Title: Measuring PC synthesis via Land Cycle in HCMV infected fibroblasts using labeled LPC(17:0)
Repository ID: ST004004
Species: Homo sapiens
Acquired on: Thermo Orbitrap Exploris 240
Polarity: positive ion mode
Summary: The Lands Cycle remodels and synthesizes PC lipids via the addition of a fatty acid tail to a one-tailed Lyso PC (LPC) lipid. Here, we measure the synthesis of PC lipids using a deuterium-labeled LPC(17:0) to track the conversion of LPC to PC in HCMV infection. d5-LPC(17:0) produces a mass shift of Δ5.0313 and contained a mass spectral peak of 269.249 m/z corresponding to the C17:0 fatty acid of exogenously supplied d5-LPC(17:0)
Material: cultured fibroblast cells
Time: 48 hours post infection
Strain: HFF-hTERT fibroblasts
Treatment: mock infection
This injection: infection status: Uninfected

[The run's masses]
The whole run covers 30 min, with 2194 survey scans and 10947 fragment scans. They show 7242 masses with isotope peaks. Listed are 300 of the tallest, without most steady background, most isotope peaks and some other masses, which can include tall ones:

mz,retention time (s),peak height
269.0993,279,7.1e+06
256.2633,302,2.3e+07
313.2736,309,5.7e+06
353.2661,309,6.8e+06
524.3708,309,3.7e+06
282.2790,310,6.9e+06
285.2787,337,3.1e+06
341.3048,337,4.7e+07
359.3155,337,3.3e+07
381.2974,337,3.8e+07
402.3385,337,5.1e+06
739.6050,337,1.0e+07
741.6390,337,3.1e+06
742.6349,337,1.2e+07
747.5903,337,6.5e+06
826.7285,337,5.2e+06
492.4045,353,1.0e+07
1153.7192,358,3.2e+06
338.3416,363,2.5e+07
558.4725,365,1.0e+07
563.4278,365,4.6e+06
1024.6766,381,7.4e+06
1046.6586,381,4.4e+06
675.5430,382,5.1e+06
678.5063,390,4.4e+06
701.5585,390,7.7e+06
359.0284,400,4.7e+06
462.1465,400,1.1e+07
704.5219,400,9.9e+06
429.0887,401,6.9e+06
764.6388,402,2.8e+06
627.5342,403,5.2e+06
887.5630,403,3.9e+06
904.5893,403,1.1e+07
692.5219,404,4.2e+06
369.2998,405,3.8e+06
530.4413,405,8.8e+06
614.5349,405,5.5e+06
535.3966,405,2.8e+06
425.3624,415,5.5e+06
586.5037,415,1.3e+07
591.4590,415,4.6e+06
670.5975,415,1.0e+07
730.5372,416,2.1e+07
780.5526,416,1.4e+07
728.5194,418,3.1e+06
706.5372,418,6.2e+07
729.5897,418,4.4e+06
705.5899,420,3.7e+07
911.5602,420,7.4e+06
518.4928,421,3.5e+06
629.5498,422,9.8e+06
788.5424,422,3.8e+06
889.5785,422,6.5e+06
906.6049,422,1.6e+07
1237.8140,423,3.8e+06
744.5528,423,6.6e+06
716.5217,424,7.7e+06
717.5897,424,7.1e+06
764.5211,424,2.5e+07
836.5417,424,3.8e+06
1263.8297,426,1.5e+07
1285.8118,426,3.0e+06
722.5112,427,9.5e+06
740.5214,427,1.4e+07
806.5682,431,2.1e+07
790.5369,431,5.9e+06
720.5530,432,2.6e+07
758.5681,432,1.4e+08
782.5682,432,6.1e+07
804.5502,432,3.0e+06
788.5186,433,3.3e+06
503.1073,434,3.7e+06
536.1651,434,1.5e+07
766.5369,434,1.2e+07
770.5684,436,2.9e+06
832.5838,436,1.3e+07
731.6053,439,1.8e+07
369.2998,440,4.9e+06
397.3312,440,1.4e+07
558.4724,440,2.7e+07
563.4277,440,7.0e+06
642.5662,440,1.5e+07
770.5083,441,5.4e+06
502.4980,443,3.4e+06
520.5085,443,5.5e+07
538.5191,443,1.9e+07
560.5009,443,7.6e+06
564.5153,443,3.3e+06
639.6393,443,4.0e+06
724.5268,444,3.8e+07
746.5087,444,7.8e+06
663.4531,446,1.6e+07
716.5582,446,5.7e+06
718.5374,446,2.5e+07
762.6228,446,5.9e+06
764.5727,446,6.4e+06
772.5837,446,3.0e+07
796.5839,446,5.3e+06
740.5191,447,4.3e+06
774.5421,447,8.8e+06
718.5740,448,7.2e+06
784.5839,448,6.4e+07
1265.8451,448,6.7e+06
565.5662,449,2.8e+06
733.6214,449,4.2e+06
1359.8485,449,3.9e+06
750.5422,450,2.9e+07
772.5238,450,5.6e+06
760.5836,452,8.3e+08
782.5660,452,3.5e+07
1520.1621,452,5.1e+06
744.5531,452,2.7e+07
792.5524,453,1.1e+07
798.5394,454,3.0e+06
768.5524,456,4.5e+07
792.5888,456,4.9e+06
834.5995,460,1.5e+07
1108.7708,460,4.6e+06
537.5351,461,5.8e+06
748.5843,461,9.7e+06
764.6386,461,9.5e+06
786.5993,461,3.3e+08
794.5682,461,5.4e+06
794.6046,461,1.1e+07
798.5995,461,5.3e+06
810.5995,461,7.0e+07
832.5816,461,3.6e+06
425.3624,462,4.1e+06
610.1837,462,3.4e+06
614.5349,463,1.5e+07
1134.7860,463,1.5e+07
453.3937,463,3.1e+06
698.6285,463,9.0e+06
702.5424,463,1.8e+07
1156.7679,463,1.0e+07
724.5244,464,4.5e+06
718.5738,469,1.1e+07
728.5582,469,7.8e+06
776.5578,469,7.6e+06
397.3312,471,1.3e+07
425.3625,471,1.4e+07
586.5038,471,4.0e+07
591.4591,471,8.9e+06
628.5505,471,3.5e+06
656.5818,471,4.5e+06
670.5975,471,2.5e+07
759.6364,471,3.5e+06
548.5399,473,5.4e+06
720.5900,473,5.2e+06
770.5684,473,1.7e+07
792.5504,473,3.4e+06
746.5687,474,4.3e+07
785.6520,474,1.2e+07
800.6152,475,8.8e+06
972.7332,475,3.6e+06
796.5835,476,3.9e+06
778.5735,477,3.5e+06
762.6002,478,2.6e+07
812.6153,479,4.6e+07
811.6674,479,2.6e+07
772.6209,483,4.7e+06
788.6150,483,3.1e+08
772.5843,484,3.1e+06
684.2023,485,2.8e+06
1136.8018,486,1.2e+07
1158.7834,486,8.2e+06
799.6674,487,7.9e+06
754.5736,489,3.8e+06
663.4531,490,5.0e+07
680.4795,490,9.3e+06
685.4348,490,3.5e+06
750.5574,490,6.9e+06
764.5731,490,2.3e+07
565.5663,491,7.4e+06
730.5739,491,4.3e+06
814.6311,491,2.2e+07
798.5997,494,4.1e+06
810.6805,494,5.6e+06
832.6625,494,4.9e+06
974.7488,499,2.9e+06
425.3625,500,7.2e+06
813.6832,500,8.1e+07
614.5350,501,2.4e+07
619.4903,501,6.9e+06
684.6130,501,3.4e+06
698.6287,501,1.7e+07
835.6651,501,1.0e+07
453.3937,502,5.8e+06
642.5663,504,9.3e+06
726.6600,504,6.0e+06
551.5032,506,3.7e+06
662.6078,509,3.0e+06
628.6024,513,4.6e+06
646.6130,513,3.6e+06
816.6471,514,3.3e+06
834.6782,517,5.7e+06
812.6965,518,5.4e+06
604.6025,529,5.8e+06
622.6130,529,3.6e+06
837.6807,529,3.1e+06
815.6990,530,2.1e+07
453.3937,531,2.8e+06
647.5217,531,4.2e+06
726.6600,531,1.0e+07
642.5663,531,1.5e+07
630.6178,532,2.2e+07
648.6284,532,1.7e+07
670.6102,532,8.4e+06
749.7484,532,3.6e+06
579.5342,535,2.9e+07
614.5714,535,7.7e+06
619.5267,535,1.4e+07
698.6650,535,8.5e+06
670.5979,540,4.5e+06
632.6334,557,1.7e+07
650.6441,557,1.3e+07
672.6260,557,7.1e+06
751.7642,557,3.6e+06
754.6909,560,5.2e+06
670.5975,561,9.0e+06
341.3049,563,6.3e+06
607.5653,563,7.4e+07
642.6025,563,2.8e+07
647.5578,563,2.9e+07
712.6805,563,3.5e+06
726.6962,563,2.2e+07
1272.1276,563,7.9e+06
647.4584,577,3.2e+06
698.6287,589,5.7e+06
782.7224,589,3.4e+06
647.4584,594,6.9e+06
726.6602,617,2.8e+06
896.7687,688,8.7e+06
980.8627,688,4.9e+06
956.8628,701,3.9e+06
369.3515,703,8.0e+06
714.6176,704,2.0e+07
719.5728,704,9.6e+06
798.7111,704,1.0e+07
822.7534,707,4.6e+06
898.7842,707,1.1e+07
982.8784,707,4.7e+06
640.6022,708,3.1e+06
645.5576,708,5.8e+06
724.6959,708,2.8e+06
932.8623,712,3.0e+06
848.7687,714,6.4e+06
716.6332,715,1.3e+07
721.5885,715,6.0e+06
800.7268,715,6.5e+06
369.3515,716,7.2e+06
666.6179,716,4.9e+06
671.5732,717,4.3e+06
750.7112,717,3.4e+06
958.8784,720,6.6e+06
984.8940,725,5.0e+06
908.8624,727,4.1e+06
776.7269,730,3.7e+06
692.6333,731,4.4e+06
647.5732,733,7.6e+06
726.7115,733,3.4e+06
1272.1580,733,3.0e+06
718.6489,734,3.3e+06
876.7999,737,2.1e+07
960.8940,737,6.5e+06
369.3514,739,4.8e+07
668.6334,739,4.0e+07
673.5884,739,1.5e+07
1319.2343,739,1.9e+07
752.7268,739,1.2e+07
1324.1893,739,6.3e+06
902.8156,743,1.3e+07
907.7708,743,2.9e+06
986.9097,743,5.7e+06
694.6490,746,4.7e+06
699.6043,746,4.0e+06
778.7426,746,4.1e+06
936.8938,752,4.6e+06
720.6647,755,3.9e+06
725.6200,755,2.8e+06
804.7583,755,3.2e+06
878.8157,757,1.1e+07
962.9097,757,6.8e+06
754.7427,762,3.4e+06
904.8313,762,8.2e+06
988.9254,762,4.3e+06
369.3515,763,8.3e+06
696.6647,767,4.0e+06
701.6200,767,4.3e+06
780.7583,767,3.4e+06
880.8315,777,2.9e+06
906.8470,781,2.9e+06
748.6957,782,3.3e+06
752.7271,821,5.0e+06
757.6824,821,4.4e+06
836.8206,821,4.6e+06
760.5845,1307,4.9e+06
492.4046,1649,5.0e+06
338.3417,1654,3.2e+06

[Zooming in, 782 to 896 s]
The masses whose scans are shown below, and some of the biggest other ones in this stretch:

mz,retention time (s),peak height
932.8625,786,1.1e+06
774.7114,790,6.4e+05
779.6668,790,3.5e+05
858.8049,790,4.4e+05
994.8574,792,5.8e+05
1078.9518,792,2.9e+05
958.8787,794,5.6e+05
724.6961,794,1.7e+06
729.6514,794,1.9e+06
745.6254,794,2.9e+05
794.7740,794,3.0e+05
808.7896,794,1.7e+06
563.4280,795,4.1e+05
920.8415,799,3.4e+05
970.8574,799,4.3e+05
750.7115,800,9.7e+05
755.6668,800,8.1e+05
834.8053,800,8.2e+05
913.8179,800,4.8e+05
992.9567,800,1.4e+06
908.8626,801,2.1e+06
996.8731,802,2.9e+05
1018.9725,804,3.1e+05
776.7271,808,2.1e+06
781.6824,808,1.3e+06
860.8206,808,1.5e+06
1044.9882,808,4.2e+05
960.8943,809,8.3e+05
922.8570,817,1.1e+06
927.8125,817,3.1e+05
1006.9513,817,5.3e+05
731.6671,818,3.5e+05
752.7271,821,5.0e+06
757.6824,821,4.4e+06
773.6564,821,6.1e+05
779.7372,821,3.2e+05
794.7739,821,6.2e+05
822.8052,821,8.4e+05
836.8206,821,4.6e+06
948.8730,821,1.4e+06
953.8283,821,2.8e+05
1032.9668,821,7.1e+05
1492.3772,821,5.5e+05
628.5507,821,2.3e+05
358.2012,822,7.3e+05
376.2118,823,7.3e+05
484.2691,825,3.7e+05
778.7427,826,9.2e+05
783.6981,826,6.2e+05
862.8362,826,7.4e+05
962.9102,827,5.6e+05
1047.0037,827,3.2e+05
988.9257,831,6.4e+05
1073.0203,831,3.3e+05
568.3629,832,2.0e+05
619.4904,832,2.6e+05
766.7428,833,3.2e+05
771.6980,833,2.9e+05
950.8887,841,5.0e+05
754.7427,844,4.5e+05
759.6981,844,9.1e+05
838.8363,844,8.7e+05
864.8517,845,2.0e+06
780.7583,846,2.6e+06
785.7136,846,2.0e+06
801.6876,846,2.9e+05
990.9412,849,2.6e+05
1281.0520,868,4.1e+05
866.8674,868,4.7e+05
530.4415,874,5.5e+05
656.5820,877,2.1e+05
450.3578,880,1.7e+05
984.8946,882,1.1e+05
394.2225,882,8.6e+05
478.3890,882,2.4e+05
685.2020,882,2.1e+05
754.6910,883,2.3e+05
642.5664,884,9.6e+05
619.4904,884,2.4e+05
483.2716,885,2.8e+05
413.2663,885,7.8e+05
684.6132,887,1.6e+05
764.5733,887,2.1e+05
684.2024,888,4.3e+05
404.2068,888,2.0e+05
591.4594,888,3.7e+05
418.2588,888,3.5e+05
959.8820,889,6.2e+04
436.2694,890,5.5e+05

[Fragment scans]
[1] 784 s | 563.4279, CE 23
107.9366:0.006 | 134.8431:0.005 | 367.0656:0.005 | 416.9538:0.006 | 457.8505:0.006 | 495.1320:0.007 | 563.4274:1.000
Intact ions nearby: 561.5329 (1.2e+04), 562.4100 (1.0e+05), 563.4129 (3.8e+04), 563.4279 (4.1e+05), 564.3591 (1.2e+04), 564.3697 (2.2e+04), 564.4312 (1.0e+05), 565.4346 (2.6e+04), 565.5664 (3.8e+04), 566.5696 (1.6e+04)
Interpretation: Tentative composition C32H60NaO6+. This scan alone may not settle the call.

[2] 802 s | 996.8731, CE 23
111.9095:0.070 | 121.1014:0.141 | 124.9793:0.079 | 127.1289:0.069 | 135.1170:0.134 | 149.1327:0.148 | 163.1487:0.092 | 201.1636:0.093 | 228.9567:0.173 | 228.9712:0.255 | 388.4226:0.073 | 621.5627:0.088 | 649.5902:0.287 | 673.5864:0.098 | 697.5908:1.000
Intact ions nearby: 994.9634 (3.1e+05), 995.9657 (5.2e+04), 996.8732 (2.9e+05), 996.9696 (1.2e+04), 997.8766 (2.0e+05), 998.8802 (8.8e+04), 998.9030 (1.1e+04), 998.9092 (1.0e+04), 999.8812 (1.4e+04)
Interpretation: Not annotated.

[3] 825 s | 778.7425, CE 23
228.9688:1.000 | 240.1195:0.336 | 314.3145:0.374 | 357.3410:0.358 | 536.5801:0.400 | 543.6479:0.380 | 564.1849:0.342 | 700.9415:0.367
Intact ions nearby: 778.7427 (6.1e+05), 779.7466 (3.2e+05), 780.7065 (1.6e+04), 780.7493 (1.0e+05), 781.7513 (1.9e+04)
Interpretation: Tentative composition C53H96NO2+. This scan alone may not settle the call. Some main peaks are unassigned, so the spectrum may be mixed.

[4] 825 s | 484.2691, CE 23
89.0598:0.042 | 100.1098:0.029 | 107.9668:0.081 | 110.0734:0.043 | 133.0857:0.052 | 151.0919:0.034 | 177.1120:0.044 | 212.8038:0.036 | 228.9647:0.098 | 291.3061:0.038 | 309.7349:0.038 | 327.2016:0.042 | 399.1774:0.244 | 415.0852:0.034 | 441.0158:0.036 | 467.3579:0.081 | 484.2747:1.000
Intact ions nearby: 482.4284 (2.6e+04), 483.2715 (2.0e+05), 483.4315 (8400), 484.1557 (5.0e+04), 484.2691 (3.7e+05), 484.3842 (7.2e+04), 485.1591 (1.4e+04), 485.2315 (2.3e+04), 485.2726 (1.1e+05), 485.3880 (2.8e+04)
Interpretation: Unassigned.

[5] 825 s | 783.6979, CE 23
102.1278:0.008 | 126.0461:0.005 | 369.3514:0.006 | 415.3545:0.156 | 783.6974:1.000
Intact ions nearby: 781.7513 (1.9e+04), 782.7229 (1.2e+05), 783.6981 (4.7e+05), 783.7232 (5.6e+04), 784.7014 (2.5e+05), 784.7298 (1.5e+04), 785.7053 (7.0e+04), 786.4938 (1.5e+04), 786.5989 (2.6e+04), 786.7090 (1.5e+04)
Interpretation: Tentative composition C53H92NaO2+. Another ion of the same compound would help confirm this.
Fragment ions:
- 415.3545: C26H48NaO2+
- 783.6974: C53H92NaO2+ (precursor)

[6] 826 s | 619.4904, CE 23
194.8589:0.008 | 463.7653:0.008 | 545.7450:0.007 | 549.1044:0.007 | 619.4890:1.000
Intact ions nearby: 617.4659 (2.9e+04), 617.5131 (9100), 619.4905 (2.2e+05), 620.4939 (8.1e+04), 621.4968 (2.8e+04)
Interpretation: Tentative composition C36H68NaO6+. This scan alone may not settle the call.

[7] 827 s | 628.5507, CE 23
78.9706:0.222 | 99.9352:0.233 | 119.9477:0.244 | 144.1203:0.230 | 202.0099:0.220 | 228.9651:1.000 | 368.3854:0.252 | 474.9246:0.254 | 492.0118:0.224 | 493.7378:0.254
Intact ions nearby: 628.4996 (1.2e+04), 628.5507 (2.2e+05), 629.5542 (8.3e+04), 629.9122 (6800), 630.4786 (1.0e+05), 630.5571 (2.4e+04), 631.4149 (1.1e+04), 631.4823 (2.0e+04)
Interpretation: Reads as inorganic or metal-containing ion.

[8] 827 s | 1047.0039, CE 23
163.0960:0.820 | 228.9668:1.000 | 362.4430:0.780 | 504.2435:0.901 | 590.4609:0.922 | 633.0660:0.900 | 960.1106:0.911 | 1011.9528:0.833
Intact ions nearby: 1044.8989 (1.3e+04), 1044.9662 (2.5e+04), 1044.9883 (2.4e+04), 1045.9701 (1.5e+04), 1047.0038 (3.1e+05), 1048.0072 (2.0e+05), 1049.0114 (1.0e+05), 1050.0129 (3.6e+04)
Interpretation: Tentative composition C67H132NO6+. Some main peaks are unassigned, so the spectrum may be mixed.

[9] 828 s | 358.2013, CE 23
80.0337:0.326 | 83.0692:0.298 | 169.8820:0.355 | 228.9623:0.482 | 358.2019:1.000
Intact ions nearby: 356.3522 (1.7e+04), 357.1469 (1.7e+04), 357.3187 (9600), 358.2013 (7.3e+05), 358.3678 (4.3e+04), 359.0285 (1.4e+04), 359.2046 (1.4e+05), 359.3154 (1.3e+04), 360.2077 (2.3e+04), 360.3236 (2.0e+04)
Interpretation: Tentative composition C21H28NO4+. This scan alone may not settle the call.

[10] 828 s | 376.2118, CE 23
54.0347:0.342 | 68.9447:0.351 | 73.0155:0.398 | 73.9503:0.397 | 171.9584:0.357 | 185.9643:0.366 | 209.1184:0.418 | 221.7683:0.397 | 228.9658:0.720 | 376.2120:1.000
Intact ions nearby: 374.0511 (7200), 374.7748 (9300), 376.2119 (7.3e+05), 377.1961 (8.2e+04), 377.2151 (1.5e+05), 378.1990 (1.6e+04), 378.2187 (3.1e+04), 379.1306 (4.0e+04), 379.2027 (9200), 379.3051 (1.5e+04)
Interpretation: Tentative composition C21H30NO5+. This scan alone may not settle the call. Some main peaks are unassigned, so the spectrum may be mixed.

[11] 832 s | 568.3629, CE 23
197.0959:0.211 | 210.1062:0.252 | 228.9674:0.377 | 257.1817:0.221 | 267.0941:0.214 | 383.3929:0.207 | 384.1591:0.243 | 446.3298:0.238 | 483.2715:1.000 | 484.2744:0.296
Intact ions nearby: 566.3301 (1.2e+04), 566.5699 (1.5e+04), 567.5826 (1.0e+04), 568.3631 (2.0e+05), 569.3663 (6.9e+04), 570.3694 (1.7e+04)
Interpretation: Tentative composition C34H50NO6+.

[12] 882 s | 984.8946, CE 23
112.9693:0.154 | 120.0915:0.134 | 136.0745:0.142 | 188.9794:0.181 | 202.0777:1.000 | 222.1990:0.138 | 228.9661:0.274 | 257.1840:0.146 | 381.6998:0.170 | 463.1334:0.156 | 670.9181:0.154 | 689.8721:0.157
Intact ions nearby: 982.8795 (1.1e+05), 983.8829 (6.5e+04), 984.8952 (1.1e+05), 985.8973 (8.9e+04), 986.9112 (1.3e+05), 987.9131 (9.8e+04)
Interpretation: Likely formula C63H114O6 ([M+NH4]+, ion C63H118NO6+).

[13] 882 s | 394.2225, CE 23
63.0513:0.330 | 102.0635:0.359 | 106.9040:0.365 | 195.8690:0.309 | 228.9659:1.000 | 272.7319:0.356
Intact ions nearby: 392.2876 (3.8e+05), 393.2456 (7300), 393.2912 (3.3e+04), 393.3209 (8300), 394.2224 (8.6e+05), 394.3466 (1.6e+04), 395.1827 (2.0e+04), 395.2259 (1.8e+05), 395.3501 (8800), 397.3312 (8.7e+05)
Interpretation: Tentative composition C21H32NO6+. This scan alone may not settle the call. Some main peaks are unassigned, so the spectrum may be mixed.

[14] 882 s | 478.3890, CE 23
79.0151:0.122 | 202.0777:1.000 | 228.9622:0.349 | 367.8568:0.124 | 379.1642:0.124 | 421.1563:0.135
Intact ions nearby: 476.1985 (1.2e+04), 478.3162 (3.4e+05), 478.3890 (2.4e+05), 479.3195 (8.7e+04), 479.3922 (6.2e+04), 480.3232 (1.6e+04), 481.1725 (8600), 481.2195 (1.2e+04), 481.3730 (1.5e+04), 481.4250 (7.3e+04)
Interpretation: Tentative composition C29H52NO4+. The spectrum may be mixed.

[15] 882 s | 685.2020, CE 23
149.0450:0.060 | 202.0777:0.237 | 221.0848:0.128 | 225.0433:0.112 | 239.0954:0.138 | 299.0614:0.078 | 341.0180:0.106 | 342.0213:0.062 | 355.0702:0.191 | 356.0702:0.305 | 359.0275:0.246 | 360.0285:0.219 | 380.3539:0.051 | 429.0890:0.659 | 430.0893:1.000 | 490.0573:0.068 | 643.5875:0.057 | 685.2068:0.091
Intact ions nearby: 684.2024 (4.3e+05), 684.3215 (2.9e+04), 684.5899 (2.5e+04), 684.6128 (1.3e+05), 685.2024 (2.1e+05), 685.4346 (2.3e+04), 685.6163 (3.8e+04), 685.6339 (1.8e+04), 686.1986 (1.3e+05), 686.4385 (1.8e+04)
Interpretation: Reads as siloxane background ion. The spectrum may be mixed.

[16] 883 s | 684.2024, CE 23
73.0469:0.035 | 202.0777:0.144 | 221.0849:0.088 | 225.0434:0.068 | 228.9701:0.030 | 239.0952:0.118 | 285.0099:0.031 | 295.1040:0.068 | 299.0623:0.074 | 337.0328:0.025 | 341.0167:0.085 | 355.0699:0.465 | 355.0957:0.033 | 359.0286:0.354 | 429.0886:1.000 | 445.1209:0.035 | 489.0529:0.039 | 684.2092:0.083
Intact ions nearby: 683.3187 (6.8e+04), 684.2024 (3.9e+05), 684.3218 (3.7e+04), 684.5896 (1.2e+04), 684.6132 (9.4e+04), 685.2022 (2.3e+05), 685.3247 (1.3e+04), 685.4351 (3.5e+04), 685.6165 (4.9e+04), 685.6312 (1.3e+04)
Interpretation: Reads as siloxane background ion.

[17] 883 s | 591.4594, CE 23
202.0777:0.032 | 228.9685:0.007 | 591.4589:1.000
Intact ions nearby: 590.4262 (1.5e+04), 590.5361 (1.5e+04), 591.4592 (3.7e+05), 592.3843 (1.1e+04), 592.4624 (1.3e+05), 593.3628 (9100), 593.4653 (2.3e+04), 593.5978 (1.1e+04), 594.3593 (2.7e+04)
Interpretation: Tentative composition C34H64NaO6+. This scan alone may not settle the call.

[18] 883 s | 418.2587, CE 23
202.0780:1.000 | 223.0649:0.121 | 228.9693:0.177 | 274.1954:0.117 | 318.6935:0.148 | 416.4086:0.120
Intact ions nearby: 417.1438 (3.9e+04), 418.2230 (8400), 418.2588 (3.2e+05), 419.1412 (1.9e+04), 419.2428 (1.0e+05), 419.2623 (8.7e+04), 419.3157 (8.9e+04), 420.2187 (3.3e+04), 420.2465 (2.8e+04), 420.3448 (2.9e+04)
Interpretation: Tentative composition C24H36NO5+. Another ion of the same compound would help confirm this.
Fragment ions:
- 202.0780: C16H10+•

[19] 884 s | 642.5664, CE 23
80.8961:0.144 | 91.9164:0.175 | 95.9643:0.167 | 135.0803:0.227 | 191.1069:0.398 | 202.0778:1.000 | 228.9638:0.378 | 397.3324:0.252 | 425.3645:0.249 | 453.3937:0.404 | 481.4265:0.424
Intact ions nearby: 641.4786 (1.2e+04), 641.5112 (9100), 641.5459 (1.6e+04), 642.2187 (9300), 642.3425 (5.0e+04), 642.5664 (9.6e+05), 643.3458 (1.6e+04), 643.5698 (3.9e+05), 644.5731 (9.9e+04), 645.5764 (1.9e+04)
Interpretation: Composition C38H76NO6+; not identified further.

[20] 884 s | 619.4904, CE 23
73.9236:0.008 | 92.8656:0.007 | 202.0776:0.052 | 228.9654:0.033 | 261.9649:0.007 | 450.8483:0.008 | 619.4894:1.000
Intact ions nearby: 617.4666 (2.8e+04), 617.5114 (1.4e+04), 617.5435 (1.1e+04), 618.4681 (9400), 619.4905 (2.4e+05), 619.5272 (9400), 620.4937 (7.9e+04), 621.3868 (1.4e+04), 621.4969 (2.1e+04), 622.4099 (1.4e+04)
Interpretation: Composition C36H68NaO6+; not identified further. Another ion of the same compound would help confirm this.

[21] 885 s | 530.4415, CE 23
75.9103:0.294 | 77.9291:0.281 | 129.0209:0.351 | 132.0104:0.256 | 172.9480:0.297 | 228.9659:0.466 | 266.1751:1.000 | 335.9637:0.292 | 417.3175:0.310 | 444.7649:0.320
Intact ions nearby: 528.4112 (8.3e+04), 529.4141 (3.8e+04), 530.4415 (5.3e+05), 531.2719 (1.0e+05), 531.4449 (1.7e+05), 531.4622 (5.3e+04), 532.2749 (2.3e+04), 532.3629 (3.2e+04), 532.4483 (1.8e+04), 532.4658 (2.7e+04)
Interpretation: Composition C30H60NO6+; not identified further. This scan alone may not settle the call. Some main peaks are unassigned, so the spectrum may be mixed.

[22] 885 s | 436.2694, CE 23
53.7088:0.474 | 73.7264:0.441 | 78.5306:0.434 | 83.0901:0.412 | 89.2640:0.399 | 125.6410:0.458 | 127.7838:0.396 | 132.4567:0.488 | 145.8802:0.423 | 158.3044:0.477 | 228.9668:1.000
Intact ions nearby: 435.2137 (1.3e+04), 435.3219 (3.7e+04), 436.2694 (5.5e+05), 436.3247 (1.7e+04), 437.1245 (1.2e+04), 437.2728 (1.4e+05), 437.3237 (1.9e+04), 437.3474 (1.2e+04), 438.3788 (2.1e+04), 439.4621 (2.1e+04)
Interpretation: Tentative composition C24H38NO6+. This scan alone may not settle the call. Some main peaks are unassigned, so the spectrum may be mixed.

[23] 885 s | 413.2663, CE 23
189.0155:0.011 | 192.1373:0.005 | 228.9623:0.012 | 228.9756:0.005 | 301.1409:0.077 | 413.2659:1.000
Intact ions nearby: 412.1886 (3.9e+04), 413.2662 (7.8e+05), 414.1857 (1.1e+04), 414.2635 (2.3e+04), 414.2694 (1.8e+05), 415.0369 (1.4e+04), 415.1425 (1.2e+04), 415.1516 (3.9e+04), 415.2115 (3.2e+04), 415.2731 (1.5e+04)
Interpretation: [M+Na]+ of C24H38O4; a weak lead is Diisooctyl phthalate, CC(C)CCCCCOC(=O)c1ccccc1C(=O)OCCCCCC(C)C or something close to it.
Fragment ions:
- 189.0155: C8H6NaO4+
- 301.1409: C16H22NaO4+
- 413.2659: C24H38NaO4+ (precursor)

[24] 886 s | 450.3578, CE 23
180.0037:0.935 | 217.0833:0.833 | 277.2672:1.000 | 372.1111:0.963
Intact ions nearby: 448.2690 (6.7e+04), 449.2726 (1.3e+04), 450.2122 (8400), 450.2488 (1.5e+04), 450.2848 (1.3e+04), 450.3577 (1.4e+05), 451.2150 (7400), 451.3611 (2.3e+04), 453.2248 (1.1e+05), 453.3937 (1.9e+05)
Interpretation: Tentative composition C27H48NO4+. This scan alone may not settle the call. Some main peaks are unassigned, so the spectrum may be mixed.

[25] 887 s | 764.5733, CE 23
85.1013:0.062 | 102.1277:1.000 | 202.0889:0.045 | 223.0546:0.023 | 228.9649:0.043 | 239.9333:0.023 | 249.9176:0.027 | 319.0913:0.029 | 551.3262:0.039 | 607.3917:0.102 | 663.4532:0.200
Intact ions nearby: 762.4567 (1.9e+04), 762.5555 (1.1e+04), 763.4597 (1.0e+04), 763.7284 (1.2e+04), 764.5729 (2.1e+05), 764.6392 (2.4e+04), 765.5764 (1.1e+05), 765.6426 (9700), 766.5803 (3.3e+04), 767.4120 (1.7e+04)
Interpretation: Unknown.

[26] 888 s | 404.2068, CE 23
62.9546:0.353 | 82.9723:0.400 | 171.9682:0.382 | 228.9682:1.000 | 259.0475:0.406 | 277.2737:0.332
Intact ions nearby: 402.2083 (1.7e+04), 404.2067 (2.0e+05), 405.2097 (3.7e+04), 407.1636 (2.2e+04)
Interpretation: Tentative composition C22H30NO6+. This scan alone may not settle the call. Some main peaks are unassigned, so the spectrum may be mixed.

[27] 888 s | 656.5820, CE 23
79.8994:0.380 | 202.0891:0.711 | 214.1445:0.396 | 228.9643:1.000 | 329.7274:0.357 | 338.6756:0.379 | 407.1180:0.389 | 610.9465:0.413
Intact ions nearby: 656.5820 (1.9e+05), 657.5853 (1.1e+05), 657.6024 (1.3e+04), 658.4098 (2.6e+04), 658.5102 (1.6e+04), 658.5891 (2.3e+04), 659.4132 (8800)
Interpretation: Tentative composition C39H78NO6+. Some main peaks are unassigned, so the spectrum may be mixed.

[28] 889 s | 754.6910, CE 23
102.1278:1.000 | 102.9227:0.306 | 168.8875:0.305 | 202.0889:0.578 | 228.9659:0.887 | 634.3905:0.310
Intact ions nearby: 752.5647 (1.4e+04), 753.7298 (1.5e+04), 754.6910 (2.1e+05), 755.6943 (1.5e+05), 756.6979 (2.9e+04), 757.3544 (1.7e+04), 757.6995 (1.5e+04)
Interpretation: Tentative composition C46H92NO6+. Some main peaks are unassigned, so the spectrum may be mixed.

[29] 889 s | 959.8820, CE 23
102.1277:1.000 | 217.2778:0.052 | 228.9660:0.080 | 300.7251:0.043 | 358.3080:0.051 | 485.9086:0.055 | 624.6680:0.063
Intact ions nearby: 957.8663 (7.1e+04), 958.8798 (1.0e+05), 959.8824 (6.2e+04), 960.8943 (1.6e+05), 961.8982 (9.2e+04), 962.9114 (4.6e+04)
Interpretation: Tentative composition C61H116NO6+. What was isolated is the M+1 isotope of that ion.

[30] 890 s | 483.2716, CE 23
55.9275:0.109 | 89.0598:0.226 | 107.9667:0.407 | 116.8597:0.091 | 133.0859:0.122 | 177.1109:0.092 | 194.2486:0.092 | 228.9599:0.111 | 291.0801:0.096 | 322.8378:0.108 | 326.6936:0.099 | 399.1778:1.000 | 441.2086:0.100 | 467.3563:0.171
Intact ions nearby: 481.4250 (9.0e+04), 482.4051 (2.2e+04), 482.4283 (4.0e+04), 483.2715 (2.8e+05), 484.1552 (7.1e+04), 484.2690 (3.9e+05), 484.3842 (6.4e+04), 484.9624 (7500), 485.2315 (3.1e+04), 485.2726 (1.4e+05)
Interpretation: No confident match or formula.

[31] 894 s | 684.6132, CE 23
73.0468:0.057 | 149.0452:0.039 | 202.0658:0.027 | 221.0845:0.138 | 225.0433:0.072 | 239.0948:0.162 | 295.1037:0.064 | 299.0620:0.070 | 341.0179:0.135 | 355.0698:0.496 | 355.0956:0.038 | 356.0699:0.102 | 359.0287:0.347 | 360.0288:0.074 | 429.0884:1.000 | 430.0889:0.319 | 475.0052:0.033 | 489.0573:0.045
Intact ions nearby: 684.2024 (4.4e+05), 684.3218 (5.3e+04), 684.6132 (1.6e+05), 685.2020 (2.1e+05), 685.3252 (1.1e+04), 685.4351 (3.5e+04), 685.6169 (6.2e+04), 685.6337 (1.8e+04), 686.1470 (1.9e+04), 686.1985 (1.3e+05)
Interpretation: Reads as siloxane background ion. The spectrum may be mixed.

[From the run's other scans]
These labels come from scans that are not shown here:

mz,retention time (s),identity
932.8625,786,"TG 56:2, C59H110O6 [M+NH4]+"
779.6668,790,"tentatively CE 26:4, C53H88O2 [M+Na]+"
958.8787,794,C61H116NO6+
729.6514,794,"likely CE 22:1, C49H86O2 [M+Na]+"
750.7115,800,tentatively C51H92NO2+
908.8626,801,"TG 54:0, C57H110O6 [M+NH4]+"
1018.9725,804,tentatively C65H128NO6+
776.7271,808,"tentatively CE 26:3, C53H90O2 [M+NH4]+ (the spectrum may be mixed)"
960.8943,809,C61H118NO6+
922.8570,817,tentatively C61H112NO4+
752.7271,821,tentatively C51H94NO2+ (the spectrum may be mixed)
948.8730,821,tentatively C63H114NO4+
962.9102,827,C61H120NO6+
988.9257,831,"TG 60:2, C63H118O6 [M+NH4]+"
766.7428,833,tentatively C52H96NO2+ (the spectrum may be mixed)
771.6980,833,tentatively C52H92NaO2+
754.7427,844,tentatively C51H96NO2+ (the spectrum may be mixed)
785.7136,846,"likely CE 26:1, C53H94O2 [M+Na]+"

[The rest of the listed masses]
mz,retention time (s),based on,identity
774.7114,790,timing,probably [M+NH4]+ of the molecule that gives 779.6668 (tentatively CE 26:4)
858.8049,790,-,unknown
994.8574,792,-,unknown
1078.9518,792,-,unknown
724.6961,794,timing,probably [M+NH4]+ of the molecule that gives 729.6514 (likely CE 22:1)
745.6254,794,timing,probably [M+K]+ of the molecule that gives 729.6514 (likely CE 22:1)
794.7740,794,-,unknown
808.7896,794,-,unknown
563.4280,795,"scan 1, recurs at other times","tentatively C32H60NaO6+ (perhaps background, or a peak's tail)"
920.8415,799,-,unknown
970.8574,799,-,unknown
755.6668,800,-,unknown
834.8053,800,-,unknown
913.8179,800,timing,probably [M+Na]+ of the molecule that gives 908.8626 (TG 54:0)
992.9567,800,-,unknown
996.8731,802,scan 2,unknown
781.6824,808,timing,probably [M+Na]+ of the molecule that gives 776.7271 (tentatively CE 26:3)
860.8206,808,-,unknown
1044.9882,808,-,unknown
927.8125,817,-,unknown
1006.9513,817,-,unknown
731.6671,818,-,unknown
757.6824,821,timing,probably [M+Na]+ of the molecule that gives 752.7271 (tentatively C51H90O2)
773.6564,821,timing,probably [M+K]+ of the molecule that gives 752.7271 (tentatively C51H90O2)
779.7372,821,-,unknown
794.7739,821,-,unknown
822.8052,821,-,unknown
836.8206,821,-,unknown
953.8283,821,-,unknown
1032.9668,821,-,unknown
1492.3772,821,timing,probably [2M+Na]+ of the molecule that gives 752.7271 (tentatively C51H90O2)
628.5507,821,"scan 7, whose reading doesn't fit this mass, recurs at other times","unknown (perhaps background, or a peak's tail)"
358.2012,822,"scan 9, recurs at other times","tentatively C21H28NO4+ (perhaps background, or a peak's tail)"
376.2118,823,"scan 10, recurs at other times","tentatively C21H30NO5+ (the spectrum may be mixed) (perhaps background, or a peak's tail)"
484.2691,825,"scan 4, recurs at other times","unknown (perhaps background, or a peak's tail)"
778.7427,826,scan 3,tentatively C53H96NO2+ (the spectrum may be mixed)
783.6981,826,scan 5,tentatively C53H92NaO2+
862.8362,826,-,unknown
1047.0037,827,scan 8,tentatively C67H132NO6+ (the spectrum may be mixed)
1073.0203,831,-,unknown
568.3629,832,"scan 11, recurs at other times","tentatively C34H50NO6+ (perhaps background, or a peak's tail)"
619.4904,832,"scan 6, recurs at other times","tentatively C36H68NaO6+ (perhaps background, or a peak's tail)"
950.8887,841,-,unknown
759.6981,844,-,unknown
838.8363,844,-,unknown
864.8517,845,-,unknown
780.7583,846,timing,probably [M+NH4]+ of the molecule that gives 785.7136 (likely CE 26:1)
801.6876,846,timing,probably [M+K]+ of the molecule that gives 785.7136 (likely CE 26:1)
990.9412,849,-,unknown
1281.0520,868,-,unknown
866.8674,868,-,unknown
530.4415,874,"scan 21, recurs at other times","probably C30H60NO6+ (the spectrum may be mixed) (perhaps background, or a peak's tail)"
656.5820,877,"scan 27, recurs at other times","tentatively C39H78NO6+ (the spectrum may be mixed) (perhaps background, or a peak's tail)"
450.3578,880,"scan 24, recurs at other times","tentatively C27H48NO4+ (the spectrum may be mixed) (perhaps background, or a peak's tail)"
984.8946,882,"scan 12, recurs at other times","probably C63H114O6 [M+NH4]+ (perhaps background, or a peak's tail)"
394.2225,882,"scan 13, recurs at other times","tentatively C21H32NO6+ (the spectrum may be mixed) (perhaps background, or a peak's tail)"
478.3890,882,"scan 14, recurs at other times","tentatively C29H52NO4+ (the spectrum may be mixed) (perhaps background, or a peak's tail)"
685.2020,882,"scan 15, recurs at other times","probably a siloxane background ion (perhaps background, or a peak's tail)"
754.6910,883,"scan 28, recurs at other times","tentatively C46H92NO6+ (the spectrum may be mixed) (perhaps background, or a peak's tail)"
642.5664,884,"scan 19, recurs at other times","probably C38H76NO6+ (perhaps background, or a peak's tail)"
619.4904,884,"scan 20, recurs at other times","probably C36H68NaO6+ (perhaps background, or a peak's tail)"
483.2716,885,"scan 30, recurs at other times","unknown (perhaps background, or a peak's tail)"
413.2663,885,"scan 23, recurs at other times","tentatively Diisooctyl phthalate or an isomer, C24H38O4 [M+Na]+, usually a lab contaminant (perhaps background, or a peak's tail)"
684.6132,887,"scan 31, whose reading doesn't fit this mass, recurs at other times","unknown (perhaps background, or a peak's tail)"
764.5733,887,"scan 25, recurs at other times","unknown (perhaps background, or a peak's tail)"
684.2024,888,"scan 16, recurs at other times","probably a siloxane background ion (perhaps background, or a peak's tail)"
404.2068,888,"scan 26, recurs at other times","tentatively C22H30NO6+ (the spectrum may be mixed) (perhaps background, or a peak's tail)"
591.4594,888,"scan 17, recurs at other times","tentatively C34H64NaO6+ (perhaps background, or a peak's tail)"
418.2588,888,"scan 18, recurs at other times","tentatively C24H36NO5+ (perhaps background, or a peak's tail)"
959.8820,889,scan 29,perhaps an isotope peak of C61H116NO6+
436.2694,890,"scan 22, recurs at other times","tentatively C24H38NO6+ (the spectrum may be mixed) (perhaps background, or a peak's tail)"

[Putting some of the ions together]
- At 790 s, 2 masses probably come from one molecule, tentatively CE 26:4 (C53H88O2): 779.6668 [M+Na]+ and 774.7114 [M+NH4]+.
- At 794 s, 3 masses probably come from one molecule, likely CE 22:1 (C49H86O2): 729.6514 [M+Na]+, 724.6961 [M+NH4]+ and 745.6254 [M+K]+.
- At 801 s, 2 masses probably come from one molecule, TG 54:0 (C57H110O6): 908.8626 [M+NH4]+ and 913.8179 [M+Na]+.
- At 808 s, 2 masses probably come from one molecule, tentatively CE 26:3 (C53H90O2): 776.7271 [M+NH4]+ and 781.6824 [M+Na]+.
- At 821 s, 4 masses probably come from one molecule, C51H90O2: 752.7271 [M+NH4]+, 757.6824 [M+Na]+, 773.6564 [M+K]+ and 1492.3772 [2M+Na]+.
- At 846 s, 3 masses probably come from one molecule, likely CE 26:1 (C53H94O2): 785.7136 [M+Na]+, 780.7583 [M+NH4]+ and 801.6876 [M+K]+.